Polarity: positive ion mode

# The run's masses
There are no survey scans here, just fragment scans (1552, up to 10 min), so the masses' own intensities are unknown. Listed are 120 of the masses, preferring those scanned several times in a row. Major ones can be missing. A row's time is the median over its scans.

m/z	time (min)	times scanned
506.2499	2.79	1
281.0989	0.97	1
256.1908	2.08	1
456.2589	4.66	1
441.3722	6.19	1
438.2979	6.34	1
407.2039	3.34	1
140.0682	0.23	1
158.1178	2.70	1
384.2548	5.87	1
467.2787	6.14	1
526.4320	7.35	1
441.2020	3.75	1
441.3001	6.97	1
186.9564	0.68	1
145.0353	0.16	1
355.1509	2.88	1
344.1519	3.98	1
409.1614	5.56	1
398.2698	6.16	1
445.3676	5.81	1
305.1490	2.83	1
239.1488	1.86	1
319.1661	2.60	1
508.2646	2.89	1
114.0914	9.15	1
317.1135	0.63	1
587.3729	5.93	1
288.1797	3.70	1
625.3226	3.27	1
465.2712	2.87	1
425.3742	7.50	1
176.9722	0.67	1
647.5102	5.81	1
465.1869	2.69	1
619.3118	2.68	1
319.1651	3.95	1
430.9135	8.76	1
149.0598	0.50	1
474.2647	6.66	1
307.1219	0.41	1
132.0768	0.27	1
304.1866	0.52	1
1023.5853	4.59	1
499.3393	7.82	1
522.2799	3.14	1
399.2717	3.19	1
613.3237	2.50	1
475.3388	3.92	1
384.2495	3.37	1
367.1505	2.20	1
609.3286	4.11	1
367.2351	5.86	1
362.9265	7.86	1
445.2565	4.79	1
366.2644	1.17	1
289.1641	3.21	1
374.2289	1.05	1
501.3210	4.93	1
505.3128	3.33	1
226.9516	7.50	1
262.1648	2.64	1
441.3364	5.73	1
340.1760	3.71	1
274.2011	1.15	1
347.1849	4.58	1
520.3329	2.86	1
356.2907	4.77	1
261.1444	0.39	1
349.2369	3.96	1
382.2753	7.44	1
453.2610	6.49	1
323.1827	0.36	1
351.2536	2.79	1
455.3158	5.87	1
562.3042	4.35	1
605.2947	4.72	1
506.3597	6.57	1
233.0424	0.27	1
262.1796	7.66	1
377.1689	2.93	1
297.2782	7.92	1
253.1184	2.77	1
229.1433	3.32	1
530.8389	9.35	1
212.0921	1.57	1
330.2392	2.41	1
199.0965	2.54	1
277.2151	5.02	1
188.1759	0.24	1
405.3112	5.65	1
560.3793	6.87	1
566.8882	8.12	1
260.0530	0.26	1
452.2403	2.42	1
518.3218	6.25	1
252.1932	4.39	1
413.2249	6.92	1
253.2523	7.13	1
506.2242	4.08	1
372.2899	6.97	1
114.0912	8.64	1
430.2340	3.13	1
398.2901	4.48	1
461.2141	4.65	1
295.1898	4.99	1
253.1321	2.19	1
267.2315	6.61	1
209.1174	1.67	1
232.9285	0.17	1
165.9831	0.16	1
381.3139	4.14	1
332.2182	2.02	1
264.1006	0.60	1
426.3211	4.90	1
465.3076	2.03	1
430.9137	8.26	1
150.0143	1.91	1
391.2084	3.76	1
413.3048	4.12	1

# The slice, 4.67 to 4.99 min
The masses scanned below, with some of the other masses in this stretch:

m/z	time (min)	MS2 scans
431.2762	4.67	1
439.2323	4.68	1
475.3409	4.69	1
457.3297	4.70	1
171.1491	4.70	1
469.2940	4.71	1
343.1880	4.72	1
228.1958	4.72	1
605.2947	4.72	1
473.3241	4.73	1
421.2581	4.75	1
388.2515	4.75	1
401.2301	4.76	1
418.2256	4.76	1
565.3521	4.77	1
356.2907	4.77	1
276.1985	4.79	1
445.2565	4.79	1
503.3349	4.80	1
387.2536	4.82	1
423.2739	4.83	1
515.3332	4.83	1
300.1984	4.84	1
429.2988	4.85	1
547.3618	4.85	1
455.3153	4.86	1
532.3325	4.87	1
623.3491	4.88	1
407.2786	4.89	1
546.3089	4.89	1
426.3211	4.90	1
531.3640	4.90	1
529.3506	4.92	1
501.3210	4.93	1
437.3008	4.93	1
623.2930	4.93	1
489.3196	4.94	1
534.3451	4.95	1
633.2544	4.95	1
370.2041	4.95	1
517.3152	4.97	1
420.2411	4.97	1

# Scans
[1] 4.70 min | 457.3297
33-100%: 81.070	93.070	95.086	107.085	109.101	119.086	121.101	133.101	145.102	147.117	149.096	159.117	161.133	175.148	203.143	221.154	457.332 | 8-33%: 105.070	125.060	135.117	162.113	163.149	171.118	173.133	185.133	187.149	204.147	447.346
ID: The ion is C29H45O4+. Estimated probability 1.00.
Peaks:
- 81.070 C6H9+
- 93.070 C7H9+
- 95.086 C7H11+
- 105.070 C8H9+
- 107.085 C8H11+
- 109.101 C8H13+
- 119.086 C9H11+
- 121.101 C9H13+
- 125.060 C7H9O2+
- 133.101 C10H13+
- 135.117 C10H15+
- 145.102 C11H13+
- 147.117 C11H15+
- 149.096 C10H13O+
- 159.117 C12H15+
- 161.133 C12H17+
- 163.149 C12H19+
- 171.118 C13H15+
- 173.133 C13H17+
- 175.148 C13H19+
- 185.133 C14H17+
- 187.149 C14H19+
- 203.143 C14H19O+
- 221.154 C14H21O2+
- 457.332 C29H45O4+ (precursor)

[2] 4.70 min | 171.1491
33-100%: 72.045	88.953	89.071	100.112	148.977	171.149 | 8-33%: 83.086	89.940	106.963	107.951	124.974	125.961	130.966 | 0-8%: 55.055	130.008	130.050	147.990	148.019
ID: Likely formula C9H18N2O ([M+H]+, ion C9H19N2O+).

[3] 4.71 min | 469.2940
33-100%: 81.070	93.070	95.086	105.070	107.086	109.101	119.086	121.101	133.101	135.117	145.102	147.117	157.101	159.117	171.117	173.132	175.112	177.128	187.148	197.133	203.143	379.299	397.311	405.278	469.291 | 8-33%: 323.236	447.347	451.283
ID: Best ion formula, uncertain: C27H42NaO5+. Another ion of the same compound would help confirm this. Estimated probability 0.78.
Peaks:
- 81.070 C6H9+
- 93.070 C7H9+
- 95.086 C7H11+
- 105.070 C8H9+
- 107.086 C8H11+
- 109.101 C8H13+
- 119.086 C9H11+
- 121.101 C9H13+
- 133.101 C10H13+
- 135.117 C10H15+
- 145.102 C11H13+
- 147.117 C11H15+
- 157.101 C12H13+
- 159.117 C12H15+
- 171.117 C13H15+
- 173.132 C13H17+
- 175.112 C12H15O+
- 177.128 C12H17O+
- 187.148 C14H19+
- 197.133 C15H17+
- 203.143 C14H19O+
- 405.278 C26H38NaO2+ (CH2O2 + H2O lost)
- 451.283 C27H40NaO4+ (H2O lost)
- 469.291 C27H42NaO5+ (precursor)

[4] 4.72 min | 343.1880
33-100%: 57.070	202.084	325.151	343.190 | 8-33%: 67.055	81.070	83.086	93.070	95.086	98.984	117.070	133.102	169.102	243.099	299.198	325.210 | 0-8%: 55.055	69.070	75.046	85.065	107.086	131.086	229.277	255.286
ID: Likely formula C14H31O7P ([M+H]+, ion C14H32O7P+). Estimated probability 0.84. Class: Organic phosphoric acids and derivatives. This scan alone may not settle the call.
Candidates for C14H31O7P [M+H]+, with the chance of each:
- bis(2-butoxyethyl) 2-hydroxyethyl phosphate, CCCCOCCOP(=O)(OCCO)OCCOCCCC (41%)
- CCCCOCCOCCOP(=O)(O)OCCOCCCC (in silico) (3%)
- none of these (56%)
Peaks:
- 55.055 C4H7+
- 57.070 C4H9+
- 67.055 C5H7+
- 69.070 C5H9+
- 81.070 C6H9+
- 83.086 C6H11+
- 85.065 C5H9O+
- 93.070 C7H9+
- 95.086 C7H11+
- 98.984 H4O4P+
- 107.086 C8H11+
- 117.070 C9H9+
- 131.086 C10H11+
- 133.102 C10H13+
- 169.102 C13H13+
- 243.099 C8H20O6P+ (C6H12O lost)
- 299.198 C13H32O5P+ (CO2 lost)
- 343.190 C14H32O7P+ (precursor)

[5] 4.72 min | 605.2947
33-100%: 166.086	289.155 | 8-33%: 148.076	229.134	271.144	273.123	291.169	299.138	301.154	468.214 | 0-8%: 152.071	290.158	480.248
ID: Likely formula C33H40N4O7 ([M+H]+, ion C33H41N4O7+). Estimated probability 0.73. Class: Tetrapyrroles and derivatives.
Peaks:
- 148.076 C9H10NO+
- 166.086 C9H12NO2+
- 229.134 C14H17N2O+
- 271.144 C16H19N2O2+
- 273.123 C15H17N2O3+
- 289.155 C16H21N2O3+
- 299.138 C17H19N2O3+
- 301.154 C17H21N2O3+
- 468.214 C25H30N3O6+ (C8H11NO lost)
- 480.248 C27H34N3O5+ (C6H7NO2 lost)

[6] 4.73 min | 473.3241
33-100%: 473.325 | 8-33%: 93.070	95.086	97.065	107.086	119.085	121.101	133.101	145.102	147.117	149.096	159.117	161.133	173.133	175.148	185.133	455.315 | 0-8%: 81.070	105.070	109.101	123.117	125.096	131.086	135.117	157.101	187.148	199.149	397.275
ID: The ion is C29H45O5+. Estimated probability 1.00.
Peaks:
- 81.070 C6H9+
- 93.070 C7H9+
- 95.086 C7H11+
- 97.065 C6H9O+
- 105.070 C8H9+
- 107.086 C8H11+
- 109.101 C8H13+
- 119.085 C9H11+
- 121.101 C9H13+
- 123.117 C9H15+
- 125.096 C8H13O+
- 131.086 C10H11+
- 133.101 C10H13+
- 135.117 C10H15+
- 145.102 C11H13+
- 147.117 C11H15+
- 149.096 C10H13O+
- 157.101 C12H13+
- 159.117 C12H15+
- 161.133 C12H17+
- 173.133 C13H17+
- 175.148 C13H19+
- 185.133 C14H17+
- 187.148 C14H19+
- 199.149 C15H19+
- 397.275 C26H37O3+ (C3H8O2 lost)
- 455.315 C29H43O4+ (H2O lost)
- 473.325 C29H45O5+ (precursor)

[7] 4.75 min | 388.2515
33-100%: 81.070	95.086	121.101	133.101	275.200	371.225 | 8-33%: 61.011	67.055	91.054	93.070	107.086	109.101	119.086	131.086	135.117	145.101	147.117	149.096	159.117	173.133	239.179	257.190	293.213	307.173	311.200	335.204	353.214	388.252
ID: Best ion formula, uncertain: C20H38NO4S+. Estimated probability 0.79.
Peaks:
- 61.011 C2H5S+
- 67.055 C5H7+
- 81.070 C6H9+
- 91.054 C7H7+
- 93.070 C7H9+
- 95.086 C7H11+
- 107.086 C8H11+
- 109.101 C8H13+
- 119.086 C9H11+
- 121.101 C9H13+
- 131.086 C10H11+
- 133.101 C10H13+
- 135.117 C10H15+
- 145.101 C11H13+
- 147.117 C11H15+
- 149.096 C10H13O+
- 159.117 C12H15+
- 173.133 C13H17+
- 239.179 C18H23+
- 257.190 C18H25O+
- 275.200 C18H27O2+
- 307.173 C18H27O2S+
- 335.204 C20H31O2S+ (2 H2O + NH3 lost)
- 353.214 C20H33O3S+ (H2O + NH3 lost)
- 371.225 C20H35O4S+ (NH3 lost)
- 388.252 C20H38NO4S+ (precursor)

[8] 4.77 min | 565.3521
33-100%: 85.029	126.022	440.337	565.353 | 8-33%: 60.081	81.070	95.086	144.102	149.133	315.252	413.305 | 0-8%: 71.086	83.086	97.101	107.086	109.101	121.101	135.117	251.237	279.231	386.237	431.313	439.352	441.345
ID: Likely formula C27H52N2O8S ([M+H]+, ion C27H53N2O8S+). Estimated probability 0.94.
Candidates for C27H52N2O8S [M+H]+, with the chance of each:
- C[N+](C)(C)CC(CC(=O)[O-])OC(=O)CCCCCCCCCCCCCCCCC(=O)NCCS(=O)(=O)O (in silico) (22%)
- none of these (78%)
Peaks:
- 60.081 C3H10N+
- 81.070 C6H9+
- 83.086 C6H11+
- 85.029 C4H5O2+
- 95.086 C7H11+
- 97.101 C7H13+
- 109.101 C8H13+
- 121.101 C9H13+
- 126.022 C2H8NO3S+
- 135.117 C10H15+
- 144.102 C7H14NO2+
- 149.133 C11H17+
- 251.237 C17H31O+
- 279.231 C18H31O2+
- 315.252 C18H35O4+
- 386.237 C20H36NO4S+ (C7H17NO4 lost)
- 439.352 C25H47N2O4+ (C2H6O4S lost)
- 440.337 C25H46NO5+ (C2H7NO3S lost)
- 565.353 C27H53N2O8S+ (precursor)

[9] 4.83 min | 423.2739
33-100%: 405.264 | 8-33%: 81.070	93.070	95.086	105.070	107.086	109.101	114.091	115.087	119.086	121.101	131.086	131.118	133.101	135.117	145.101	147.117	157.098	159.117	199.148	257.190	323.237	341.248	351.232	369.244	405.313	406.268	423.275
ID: Likely formula C24H38O6 ([M+H]+, ion C24H39O6+). Estimated probability 0.92.
Peaks:
- 81.070 C6H9+
- 93.070 C7H9+
- 95.086 C7H11+
- 105.070 C8H9+
- 107.086 C8H11+
- 109.101 C8H13+
- 119.086 C9H11+
- 121.101 C9H13+
- 131.086 C10H11+
- 133.101 C10H13+
- 135.117 C10H15+
- 145.101 C11H13+
- 147.117 C11H15+
- 159.117 C12H15+
- 199.148 C15H19+
- 257.190 C18H25O+ (C6H14O5 lost)
- 323.237 C23H31O+
- 341.248 C23H33O2+
- 351.232 C24H31O2+
- 369.244 C24H33O3+ (3 H2O lost)
- 405.264 C24H37O5+ (H2O lost)
- 423.275 C24H39O6+ (precursor)

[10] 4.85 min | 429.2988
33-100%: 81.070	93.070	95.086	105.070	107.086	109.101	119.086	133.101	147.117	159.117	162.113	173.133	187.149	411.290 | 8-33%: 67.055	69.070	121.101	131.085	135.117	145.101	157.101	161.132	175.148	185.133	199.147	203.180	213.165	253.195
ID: The ion is C27H41O4+. Estimated probability 1.00.
Peaks:
- 67.055 C5H7+
- 69.070 C5H9+
- 81.070 C6H9+
- 93.070 C7H9+
- 95.086 C7H11+
- 105.070 C8H9+
- 107.086 C8H11+
- 109.101 C8H13+
- 119.086 C9H11+
- 121.101 C9H13+
- 131.085 C10H11+
- 133.101 C10H13+
- 135.117 C10H15+
- 145.101 C11H13+
- 147.117 C11H15+
- 157.101 C12H13+
- 159.117 C12H15+
- 161.132 C12H17+
- 173.133 C13H17+
- 175.148 C13H19+
- 185.133 C14H17+
- 187.149 C14H19+
- 203.180 C15H23+
- 253.195 C19H25+ (C8H16O4 lost)
- 411.290 C27H39O3+ (H2O lost)

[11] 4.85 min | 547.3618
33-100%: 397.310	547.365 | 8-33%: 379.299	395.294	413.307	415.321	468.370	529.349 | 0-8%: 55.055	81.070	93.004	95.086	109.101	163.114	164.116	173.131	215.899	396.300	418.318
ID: Neutral losses: C5H8O4 to 415.321. Fragments with one fitting formula: 109.101 C8H13+, 95.086 C7H11+, 81.070 C6H9+, 55.055 C4H7+. No confident formula. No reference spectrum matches.

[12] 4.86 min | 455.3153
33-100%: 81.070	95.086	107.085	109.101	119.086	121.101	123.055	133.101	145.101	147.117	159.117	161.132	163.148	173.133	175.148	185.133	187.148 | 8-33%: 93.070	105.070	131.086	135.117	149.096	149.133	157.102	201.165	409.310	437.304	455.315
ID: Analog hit: Asiatic Acid | CC1CCC2(C(=O)O)CCC3(C)C(=CCC4C5(C)CC(O)C(O)C(C)(CO)C5CCC43C)C2C1C | [M+H-H2O]+ | delta -16.0313 | -CH4. That gives C29H43O4+. The formula is firmer than the structure.
Peaks:
- 81.070 C6H9+
- 93.070 C7H9+
- 95.086 C7H11+
- 105.070 C8H9+
- 107.085 C8H11+
- 109.101 C8H13+
- 119.086 C9H11+
- 121.101 C9H13+
- 131.086 C10H11+
- 133.101 C10H13+
- 135.117 C10H15+
- 145.101 C11H13+
- 147.117 C11H15+
- 149.133 C11H17+
- 157.102 C12H13+
- 159.117 C12H15+
- 161.132 C12H17+
- 163.148 C12H19+
- 173.133 C13H17+
- 175.148 C13H19+
- 185.133 C14H17+
- 187.148 C14H19+
- 201.165 C15H21+
- 409.310 C28H41O2+ (CH2O2 lost)
- 437.304 C29H41O3+ (H2O lost)
- 455.315 C29H43O4+ (precursor)

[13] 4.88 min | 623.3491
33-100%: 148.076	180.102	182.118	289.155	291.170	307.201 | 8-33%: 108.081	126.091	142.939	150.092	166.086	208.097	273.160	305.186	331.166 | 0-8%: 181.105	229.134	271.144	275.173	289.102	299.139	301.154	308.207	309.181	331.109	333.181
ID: Fragments with one fitting formula: 150.092 C9H12NO+, 126.091 C7H12NO+, 108.081 C7H10N+. Candidate ion formulas, none certain: C27H51N4O12+, score 0.12. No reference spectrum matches.

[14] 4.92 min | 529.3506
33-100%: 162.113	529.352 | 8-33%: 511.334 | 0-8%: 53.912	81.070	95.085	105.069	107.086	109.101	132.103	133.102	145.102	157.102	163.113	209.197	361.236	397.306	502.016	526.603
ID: Fragments with one fitting formula: 162.113 C7H16NO3+, 157.102 C12H13+, 145.102 C11H13+, 109.101 C8H13+, 107.086 C8H11+, 95.085 C7H11+, 81.070 C6H9+. No confident formula. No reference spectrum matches.

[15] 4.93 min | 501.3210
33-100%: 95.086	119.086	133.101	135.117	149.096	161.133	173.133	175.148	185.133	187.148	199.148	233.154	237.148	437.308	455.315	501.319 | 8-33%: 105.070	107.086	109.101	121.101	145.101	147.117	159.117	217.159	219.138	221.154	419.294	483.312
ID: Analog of ilexgeninA (CC1CCC2(C(=O)O)CCC3(C)C(=CCC4C5(C)CCC(O)C(C)(C(=O)O)C5CCC43C)C2C1(C)O); mass difference -2.0157, -H2. Formula C30H44O6, [M+H]+. The scaffold is a hypothesis.
Peaks:
- 95.086 C7H11+
- 105.070 C8H9+
- 107.086 C8H11+
- 109.101 C8H13+
- 119.086 C9H11+
- 121.101 C9H13+
- 133.101 C10H13+
- 135.117 C10H15+
- 145.101 C11H13+
- 147.117 C11H15+
- 159.117 C12H15+
- 161.133 C12H17+
- 173.133 C13H17+
- 175.148 C13H19+
- 185.133 C14H17+
- 187.148 C14H19+
- 199.148 C15H19+
- 217.159 C15H21O+
- 219.138 C14H19O2+
- 221.154 C14H21O2+
- 419.294 C29H39O2+
- 483.312 C30H43O5+ (H2O lost)
- 501.319 C30H45O6+ (precursor)

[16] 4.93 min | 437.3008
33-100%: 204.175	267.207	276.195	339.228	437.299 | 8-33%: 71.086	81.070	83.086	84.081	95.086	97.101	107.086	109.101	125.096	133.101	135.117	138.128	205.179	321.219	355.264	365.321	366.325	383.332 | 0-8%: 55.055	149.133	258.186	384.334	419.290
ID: Best ion formula, uncertain: C24H41N2O5+. Estimated probability 0.64.
Peaks:
- 55.055 C4H7+
- 71.086 C5H11+
- 81.070 C6H9+
- 83.086 C6H11+
- 84.081 C5H10N+
- 95.086 C7H11+
- 97.101 C7H13+
- 107.086 C8H11+
- 109.101 C8H13+
- 125.096 C8H13O+
- 133.101 C10H13+
- 135.117 C10H15+
- 138.128 C9H16N+
- 149.133 C11H17+
- 204.175 C14H22N+
- 258.186 C17H24NO+ (C7H17NO4 lost)
- 267.207 C15H27N2O2+ (C9H14O3 lost)
- 276.195 C17H26NO2+ (C7H15NO3 lost)
- 321.219 C18H29N2O3+ (C6H12O2 lost)
- 339.228 C18H31N2O4+ (C6H10O lost)
- 419.290 C24H39N2O4+ (H2O lost)
- 437.299 C24H41N2O5+ (precursor)

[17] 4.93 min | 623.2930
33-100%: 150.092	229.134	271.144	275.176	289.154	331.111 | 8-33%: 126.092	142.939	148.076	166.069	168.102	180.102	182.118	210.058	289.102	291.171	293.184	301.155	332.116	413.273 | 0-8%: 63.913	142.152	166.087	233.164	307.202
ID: Best ion formula, uncertain: C33H43N4O6S+. Estimated probability 0.65.
Peaks:
- 126.092 C7H12NO+
- 148.076 C9H10NO+
- 150.092 C9H12NO+
- 166.069 C9H12NS+
- 166.087 C9H12NO2+
- 168.102 C9H14NO2+
- 180.102 C10H14NO2+
- 182.118 C10H16NO2+
- 229.134 C14H17N2O+
- 233.164 C14H21N2O+
- 275.176 C16H23N2O2+
- 289.154 C16H21N2O3+
- 291.171 C16H23N2O3+
- 307.202 C17H27N2O3+

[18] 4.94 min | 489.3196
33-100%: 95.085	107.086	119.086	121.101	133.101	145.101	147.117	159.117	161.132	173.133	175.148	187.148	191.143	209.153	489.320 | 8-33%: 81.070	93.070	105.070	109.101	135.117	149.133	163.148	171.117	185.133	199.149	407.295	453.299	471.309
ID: Likely formula C29H44O6 ([M+H]+, ion C29H45O6+). Estimated probability 0.90.
Candidates for C29H44O6 [M+H]+, with the chance of each:
- CC1(C)CCC2(C(=O)O)CCC3=C(CCC4C3(C)CCC3C4(C)CC(O)C(O)C3(C)C(=O)O)C2C1 (15%)
- none of these (85%)
Peaks:
- 81.070 C6H9+
- 93.070 C7H9+
- 95.085 C7H11+
- 105.070 C8H9+
- 107.086 C8H11+
- 109.101 C8H13+
- 119.086 C9H11+
- 121.101 C9H13+
- 133.101 C10H13+
- 135.117 C10H15+
- 145.101 C11H13+
- 147.117 C11H15+
- 149.133 C11H17+
- 159.117 C12H15+
- 161.132 C12H17+
- 163.148 C12H19+
- 171.117 C13H15+
- 173.133 C13H17+
- 175.148 C13H19+
- 185.133 C14H17+
- 187.148 C14H19+
- 191.143 C13H19O+
- 199.149 C15H19+
- 209.153 C13H21O2+
- 407.295 C28H39O2+
- 453.299 C29H41O4+ (2 H2O lost)
- 471.309 C29H43O5+ (H2O lost)
- 489.320 C29H45O6+ (precursor)

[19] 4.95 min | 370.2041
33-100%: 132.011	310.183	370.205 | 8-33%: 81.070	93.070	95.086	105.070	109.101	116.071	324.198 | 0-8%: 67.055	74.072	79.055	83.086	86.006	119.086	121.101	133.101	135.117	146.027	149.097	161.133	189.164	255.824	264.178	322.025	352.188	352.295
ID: Likely formula C19H31NO4S ([M+H]+, ion C19H32NO4S+). Estimated probability 0.85.
Peaks:
- 67.055 C5H7+
- 79.055 C6H7+
- 81.070 C6H9+
- 83.086 C6H11+
- 86.006 C3H4NS+
- 93.070 C7H9+
- 95.086 C7H11+
- 105.070 C8H9+
- 109.101 C8H13+
- 116.071 C5H10NO2+
- 119.086 C9H11+
- 121.101 C9H13+
- 132.011 C4H6NO2S+
- 133.101 C10H13+
- 135.117 C10H15+
- 146.027 C5H8NO2S+
- 149.097 C10H13O+
- 161.133 C12H17+
- 189.164 C14H21+ (C5H11NO4S lost)
- 264.178 C16H26NS+ (C3H6O4 lost)
- 310.183 C17H28NO2S+ (C2H4O2 lost)
- 324.198 C18H30NO2S+ (CH2O2 lost)
- 370.205 C19H32NO4S+ (precursor)

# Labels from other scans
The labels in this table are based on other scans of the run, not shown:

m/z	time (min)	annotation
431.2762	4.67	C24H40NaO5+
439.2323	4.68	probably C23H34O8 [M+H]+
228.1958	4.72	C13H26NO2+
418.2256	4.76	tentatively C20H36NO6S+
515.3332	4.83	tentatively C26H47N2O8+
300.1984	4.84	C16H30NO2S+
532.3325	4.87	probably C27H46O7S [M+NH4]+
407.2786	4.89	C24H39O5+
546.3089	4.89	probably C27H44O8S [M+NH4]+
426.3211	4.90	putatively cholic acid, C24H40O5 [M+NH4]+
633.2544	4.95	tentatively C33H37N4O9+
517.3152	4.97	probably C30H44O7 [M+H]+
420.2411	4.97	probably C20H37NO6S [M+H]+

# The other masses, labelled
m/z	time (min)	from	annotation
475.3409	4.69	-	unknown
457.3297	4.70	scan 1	C29H45O4+
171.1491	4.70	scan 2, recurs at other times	probably C9H18N2O [M+H]+ (perhaps background, or a peak's tail)
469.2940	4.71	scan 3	tentatively C27H42NaO5+
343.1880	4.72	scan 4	probably C14H31O7P [M+H]+
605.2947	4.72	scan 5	probably C33H40N4O7 [M+H]+
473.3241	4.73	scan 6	C29H45O5+
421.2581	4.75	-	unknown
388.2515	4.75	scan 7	tentatively C20H38NO4S+
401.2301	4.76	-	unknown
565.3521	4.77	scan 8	probably C27H52N2O8S [M+H]+
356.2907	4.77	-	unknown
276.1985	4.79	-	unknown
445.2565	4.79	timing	probably [M+Na]+ of the molecule that gives 423.2739 (C24H38O6)
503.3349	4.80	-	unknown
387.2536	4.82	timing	probably [M+H-2H2O]+ of the molecule that gives 423.2739 (C24H38O6)
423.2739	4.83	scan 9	probably C24H38O6 [M+H]+
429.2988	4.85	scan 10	C27H41O4+
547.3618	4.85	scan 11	unknown
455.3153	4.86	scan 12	C29H43O4+
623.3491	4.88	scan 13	unknown
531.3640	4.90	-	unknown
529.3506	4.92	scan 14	unknown
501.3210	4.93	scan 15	probably C30H44O6 [M+H]+
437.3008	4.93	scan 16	tentatively C24H41N2O5+
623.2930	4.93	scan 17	tentatively C33H43N4O6S+
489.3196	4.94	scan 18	probably C29H44O6 [M+H]+
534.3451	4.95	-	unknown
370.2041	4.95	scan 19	probably C19H31NO4S [M+H]+

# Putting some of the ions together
- At 4.83 min, 3 masses probably come from one molecule, C24H38O6: 423.2739 [M+H]+, 445.2565 [M+Na]+ and 387.2536 [M+H-2H2O]+.